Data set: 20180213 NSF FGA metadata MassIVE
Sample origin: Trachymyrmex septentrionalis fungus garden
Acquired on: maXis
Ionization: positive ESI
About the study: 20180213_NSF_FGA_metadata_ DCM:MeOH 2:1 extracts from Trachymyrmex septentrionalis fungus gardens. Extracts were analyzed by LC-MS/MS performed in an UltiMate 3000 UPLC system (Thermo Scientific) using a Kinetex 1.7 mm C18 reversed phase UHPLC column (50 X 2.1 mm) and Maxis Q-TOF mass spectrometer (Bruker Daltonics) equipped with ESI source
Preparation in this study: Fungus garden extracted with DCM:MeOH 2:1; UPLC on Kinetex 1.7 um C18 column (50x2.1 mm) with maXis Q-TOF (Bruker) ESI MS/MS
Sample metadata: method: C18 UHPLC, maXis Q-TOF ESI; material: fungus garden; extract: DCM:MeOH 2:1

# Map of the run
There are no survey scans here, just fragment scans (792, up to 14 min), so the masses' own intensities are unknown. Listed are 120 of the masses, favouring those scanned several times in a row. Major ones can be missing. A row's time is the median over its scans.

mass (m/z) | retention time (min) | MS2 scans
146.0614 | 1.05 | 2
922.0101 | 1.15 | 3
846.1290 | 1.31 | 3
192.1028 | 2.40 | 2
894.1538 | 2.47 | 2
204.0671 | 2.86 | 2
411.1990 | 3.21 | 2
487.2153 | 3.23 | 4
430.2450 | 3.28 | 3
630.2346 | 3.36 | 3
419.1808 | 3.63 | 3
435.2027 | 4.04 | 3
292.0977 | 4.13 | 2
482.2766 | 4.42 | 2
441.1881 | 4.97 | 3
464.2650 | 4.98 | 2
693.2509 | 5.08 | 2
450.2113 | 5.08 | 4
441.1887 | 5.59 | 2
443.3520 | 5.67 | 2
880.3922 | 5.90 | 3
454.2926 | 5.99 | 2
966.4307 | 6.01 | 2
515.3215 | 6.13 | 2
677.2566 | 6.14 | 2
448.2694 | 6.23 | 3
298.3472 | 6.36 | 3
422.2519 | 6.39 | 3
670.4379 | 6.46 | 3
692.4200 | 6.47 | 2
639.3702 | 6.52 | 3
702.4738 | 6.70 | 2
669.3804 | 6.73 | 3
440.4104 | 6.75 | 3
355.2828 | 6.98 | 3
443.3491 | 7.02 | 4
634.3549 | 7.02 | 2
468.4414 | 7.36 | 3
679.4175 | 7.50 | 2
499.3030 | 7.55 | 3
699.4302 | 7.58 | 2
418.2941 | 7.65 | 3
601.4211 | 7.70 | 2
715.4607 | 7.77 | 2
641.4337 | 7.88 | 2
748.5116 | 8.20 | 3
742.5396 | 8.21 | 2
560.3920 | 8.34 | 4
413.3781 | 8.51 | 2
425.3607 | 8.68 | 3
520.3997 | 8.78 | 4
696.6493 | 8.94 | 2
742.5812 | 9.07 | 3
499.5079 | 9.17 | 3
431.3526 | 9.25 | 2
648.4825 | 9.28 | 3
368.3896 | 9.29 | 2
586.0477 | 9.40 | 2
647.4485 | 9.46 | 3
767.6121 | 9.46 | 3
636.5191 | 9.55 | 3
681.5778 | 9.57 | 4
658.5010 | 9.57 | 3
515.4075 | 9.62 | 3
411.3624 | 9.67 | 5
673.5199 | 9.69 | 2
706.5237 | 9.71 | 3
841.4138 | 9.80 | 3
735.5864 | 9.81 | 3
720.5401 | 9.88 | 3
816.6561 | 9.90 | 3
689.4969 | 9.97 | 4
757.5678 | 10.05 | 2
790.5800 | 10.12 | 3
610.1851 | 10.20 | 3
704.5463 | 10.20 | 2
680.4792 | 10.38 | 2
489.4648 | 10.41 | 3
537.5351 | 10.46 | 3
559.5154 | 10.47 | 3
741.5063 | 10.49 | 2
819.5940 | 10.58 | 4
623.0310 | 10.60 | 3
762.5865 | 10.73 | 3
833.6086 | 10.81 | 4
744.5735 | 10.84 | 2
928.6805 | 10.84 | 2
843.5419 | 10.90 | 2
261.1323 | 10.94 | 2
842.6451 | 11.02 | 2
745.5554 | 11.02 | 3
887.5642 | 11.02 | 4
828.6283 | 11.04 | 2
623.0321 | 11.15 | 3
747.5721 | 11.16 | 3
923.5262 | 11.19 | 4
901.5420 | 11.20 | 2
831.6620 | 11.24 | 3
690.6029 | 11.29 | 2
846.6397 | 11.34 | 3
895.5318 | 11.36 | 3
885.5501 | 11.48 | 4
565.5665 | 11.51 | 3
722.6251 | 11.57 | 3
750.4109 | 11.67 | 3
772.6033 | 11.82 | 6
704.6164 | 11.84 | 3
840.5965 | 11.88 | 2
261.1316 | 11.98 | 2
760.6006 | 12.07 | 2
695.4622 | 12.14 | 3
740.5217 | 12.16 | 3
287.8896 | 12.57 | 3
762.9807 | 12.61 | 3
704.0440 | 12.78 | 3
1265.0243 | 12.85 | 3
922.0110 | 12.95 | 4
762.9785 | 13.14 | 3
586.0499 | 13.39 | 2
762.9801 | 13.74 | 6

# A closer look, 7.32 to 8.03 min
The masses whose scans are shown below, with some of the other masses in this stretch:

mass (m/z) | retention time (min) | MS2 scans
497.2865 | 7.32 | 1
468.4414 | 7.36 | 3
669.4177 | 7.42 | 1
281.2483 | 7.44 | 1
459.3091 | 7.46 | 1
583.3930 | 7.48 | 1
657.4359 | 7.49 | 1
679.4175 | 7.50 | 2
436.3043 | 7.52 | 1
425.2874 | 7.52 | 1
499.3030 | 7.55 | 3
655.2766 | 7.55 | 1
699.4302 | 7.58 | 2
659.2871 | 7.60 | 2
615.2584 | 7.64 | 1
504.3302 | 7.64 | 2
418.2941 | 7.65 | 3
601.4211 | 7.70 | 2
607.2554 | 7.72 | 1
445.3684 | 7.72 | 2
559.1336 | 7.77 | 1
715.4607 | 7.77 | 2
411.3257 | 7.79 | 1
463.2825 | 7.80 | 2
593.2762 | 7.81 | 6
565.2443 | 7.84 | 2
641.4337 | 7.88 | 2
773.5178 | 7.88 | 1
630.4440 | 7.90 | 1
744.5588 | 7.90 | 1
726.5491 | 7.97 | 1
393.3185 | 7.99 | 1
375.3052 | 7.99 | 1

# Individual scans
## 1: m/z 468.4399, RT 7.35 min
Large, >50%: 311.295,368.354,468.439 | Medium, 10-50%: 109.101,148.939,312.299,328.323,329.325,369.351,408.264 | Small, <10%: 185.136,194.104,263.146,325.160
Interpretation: Peaks explained: 368.354 C23H46NO2+, 311.295 C20H39O2+. Ion formula probably C29H58NO3+. (p = 0.85)

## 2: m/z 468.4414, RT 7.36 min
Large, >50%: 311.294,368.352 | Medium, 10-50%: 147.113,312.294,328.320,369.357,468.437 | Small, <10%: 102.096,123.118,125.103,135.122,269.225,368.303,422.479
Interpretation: Fragment formulas: 368.352 C23H46NO2+, 311.294 C20H39O2+. [M+H]+ of C29H57NO3; a weak lead is CCCCCCCCCCCCCCCCCC(=O)OCCN1C(C)(C)CC(O)CC1(C)C or something close to it. (p = 0.56) Class: Fatty Acyls.

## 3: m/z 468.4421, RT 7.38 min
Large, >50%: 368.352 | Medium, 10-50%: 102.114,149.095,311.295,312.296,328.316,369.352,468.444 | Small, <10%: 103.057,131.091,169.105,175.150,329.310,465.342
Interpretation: Fragment formulas: 369.352 C27H45+, 368.352 C23H46NO2+, 311.295 C20H39O2+. Ion formula probably C29H58NO3+. (p = 0.79)

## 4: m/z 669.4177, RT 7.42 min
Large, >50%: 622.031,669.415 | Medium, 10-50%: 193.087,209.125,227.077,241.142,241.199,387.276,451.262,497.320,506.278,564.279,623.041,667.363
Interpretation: Not annotated.

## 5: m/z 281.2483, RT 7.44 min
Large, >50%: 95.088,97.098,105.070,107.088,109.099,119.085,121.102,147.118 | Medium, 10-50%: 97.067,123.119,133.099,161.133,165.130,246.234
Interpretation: Fragments with one fitting formula: 121.102 C9H13+.

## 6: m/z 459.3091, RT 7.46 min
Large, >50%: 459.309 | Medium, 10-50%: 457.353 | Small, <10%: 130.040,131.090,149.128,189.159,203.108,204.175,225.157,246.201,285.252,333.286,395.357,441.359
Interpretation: Ion formula probably C28H43O5+. This scan alone may not settle the call.

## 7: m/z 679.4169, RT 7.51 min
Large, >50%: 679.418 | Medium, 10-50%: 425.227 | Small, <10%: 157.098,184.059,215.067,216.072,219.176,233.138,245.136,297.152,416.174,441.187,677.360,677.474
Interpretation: Ion formula C39H60NaO8+; adduct and structure open. Another ion of the same compound would help confirm this.

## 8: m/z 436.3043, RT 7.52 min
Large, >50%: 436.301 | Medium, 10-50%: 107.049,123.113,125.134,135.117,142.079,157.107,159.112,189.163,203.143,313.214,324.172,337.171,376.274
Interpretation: Fragment formulas: 189.163 C14H21+, 135.117 C10H15+. Ion formula probably C25H42NO5+.

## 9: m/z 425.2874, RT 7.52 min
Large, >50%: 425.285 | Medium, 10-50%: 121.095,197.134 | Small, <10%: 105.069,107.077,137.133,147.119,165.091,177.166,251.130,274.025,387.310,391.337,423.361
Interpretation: Ion formula probably C22H42NaO6+. Another ion of the same compound would help confirm this.

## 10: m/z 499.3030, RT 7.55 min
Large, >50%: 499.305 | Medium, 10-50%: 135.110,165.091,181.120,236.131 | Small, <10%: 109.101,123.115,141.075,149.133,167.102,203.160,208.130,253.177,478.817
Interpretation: Fragments with one fitting formula: 149.133 C11H17+, 109.101 C8H13+.

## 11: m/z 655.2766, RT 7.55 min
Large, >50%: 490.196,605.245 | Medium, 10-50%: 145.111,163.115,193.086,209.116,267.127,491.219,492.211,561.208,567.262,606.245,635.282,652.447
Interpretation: Fragment formulas: 567.262 C33H35N4O5+, 492.211 C27H30N3O6+, 490.196 C27H28N3O6+, 209.116 C12H17O3+, 193.086 C11H13O3+. Ion formula probably C36H39N4O8+. (p = 0.66)

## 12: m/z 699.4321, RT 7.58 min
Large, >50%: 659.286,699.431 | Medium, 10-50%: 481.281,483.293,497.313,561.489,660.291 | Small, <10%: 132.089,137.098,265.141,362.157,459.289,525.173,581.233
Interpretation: Not annotated.

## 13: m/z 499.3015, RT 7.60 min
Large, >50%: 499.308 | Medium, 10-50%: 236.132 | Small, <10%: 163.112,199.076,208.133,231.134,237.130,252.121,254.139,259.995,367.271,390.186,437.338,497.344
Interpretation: Fragments with one fitting formula: 163.112 C11H15O+.

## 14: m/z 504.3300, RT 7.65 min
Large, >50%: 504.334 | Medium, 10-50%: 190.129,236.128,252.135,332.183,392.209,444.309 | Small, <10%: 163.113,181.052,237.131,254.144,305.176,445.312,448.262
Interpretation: Losses from the precursor: C2H4O2 to 444.309.

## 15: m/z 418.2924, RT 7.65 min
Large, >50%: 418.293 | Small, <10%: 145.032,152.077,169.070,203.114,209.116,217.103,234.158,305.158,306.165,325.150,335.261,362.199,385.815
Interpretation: Ion formula probably C23H41NNaO4+. Another ion of the same compound would help confirm this.

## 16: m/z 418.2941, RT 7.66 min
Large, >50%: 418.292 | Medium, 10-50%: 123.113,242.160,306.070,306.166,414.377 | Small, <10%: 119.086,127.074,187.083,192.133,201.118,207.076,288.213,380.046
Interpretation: Ion formula probably C23H41NNaO4+. Another ion of the same compound would help confirm this.

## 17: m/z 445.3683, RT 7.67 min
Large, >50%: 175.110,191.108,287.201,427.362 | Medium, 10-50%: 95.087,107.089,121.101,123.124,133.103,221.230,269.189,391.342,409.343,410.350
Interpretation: Fragments: 287.201 C19H27O2+, 191.108 C12H15O2+. Ion formula probably C29H49O3+.

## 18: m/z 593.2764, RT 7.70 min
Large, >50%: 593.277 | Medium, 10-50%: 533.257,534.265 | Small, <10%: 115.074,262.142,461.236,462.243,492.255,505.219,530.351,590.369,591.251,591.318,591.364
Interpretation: Losses from the precursor: C2H4O2 to 533.257, C5H8O4 to 461.236.

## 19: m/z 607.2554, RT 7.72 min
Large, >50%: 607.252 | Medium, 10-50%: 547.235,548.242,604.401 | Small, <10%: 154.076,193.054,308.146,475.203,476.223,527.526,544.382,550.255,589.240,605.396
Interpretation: Losses from the precursor: C2H4O2 to 547.235. Ion formula probably C35H35N4O6+.

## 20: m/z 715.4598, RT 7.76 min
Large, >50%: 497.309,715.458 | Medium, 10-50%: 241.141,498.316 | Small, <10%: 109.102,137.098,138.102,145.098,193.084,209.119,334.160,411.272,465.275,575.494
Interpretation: Peaks explained: 497.309 C25H46NaO8+, 193.084 C9H14NaO3+, 109.102 C8H13+. Ion formula probably C36H68NaO12+. (p = 0.57).
Ranked candidates for C36H68O12 [M+Na]+: 37% COC(CCCCCCCC(=O)OCC(COC(=O)CCCCCCCC(OC)OC)OC(=O)CCCCCCCC(OC)OC)OC; 63% other

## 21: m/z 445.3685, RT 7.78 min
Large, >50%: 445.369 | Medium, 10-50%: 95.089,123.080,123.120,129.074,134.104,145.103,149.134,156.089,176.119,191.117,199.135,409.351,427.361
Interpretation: Ion formula probably C29H49O3+. This scan alone may not settle the call. Some main peaks are unassigned, so the spectrum may be mixed.

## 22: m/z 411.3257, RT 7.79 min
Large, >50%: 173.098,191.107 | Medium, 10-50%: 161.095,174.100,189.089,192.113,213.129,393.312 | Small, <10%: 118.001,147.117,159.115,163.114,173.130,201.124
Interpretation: Fragment formulas: 191.107 C12H15O2+, 189.089 C12H13O2+, 161.095 C11H13O+. Ion formula C28H43O2+; adduct and structure open.

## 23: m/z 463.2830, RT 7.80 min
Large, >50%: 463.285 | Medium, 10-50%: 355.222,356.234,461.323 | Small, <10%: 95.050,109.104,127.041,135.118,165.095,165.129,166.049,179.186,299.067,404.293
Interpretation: Ion formula probably C28H40NaO4+. This scan alone may not settle the call.

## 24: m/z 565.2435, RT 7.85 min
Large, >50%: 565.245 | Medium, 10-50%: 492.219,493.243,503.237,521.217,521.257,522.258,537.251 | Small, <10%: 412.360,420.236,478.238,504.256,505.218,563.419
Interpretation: Losses from the precursor: CO to 537.251, CO2 to 521.257.

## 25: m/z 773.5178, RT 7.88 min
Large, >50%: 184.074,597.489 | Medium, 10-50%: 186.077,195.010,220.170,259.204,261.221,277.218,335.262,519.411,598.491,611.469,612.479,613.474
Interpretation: Losses from the precursor: C6H10O5 to 611.469, C6H8O6 to 597.489.

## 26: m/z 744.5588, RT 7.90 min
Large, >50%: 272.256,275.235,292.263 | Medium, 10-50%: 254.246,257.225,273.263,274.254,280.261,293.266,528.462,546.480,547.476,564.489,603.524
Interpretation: Fragments: 275.235 C19H31O+, 272.256 C16H34NO2+. Probably HexCer 35:2;O4, C41H77NO10, as [M+H]+. (p = 0.88)

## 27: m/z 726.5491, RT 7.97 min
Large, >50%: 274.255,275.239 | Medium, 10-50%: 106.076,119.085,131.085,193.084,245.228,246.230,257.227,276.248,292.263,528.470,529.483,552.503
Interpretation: Comes out with scan 26, and the two masses fit one molecule, C41H77NO10, as [M+H]+ there and [M+H-H2O]+ here. That would make the ion C41H76NO9+.

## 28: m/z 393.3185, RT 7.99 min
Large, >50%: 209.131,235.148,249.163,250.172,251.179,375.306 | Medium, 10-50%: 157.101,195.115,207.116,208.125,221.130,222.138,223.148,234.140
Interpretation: Losses from the precursor: H2O to 375.306. Peaks explained: 375.306 C28H39+, 251.179 C19H23+, 249.163 C19H21+. Ion formula probably C28H41O+. (p = 0.86)

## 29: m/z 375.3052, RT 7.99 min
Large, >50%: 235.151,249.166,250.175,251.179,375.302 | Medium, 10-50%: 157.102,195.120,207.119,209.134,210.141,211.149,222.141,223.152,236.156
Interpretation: Ion formula probably C28H39+. Another ion of the same compound would help confirm this.

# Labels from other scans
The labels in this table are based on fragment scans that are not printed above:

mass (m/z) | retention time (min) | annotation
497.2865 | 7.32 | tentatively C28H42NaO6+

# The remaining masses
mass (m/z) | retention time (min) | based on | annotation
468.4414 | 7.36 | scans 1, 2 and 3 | tentatively CCCCCCCCCCCCCCCCCC(=O)OCCN1C(C)(C)CC(O)CC1(C)C or an isomer, C29H57NO3 [M+H]+, usually a lab contaminant
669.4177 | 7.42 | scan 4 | not assigned
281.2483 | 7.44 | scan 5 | not assigned
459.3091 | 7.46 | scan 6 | tentatively C28H43O5+
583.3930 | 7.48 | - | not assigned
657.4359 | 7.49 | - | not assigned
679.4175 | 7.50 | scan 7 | probably C39H60NaO8+
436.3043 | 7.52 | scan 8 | tentatively C25H42NO5+
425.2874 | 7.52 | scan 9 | tentatively C22H42NaO6+
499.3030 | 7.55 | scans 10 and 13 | not assigned
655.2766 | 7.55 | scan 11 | tentatively C36H39N4O8+
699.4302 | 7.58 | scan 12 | not assigned
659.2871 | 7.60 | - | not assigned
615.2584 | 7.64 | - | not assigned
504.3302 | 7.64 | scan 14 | not assigned
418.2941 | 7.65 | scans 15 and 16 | tentatively C23H41NNaO4+
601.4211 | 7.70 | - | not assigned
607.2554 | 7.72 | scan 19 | tentatively C35H35N4O6+
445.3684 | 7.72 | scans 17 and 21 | tentatively C29H49O3+
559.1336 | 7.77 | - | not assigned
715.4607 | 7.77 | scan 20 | tentatively C36H68NaO12+
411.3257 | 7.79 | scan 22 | probably C28H43O2+
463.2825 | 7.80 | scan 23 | tentatively C28H40NaO4+
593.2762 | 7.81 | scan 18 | not assigned
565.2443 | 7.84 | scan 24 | not assigned
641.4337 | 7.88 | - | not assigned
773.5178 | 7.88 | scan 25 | not assigned
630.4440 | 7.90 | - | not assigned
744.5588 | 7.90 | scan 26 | likely HexCer 35:2;O4, C41H77NO10 [M+H]+
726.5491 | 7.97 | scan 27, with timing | probably [M+H-H2O]+ of the molecule that gives 744.5588 (likely HexCer 35:2;O4)
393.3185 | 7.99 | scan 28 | tentatively C28H41O+
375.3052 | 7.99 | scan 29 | tentatively C28H39+

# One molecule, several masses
- At 7.90 min, 2 masses probably come from one molecule, likely HexCer 35:2;O4 (C41H77NO10): 744.5588 [M+H]+ and 726.5491 [M+H-H2O]+.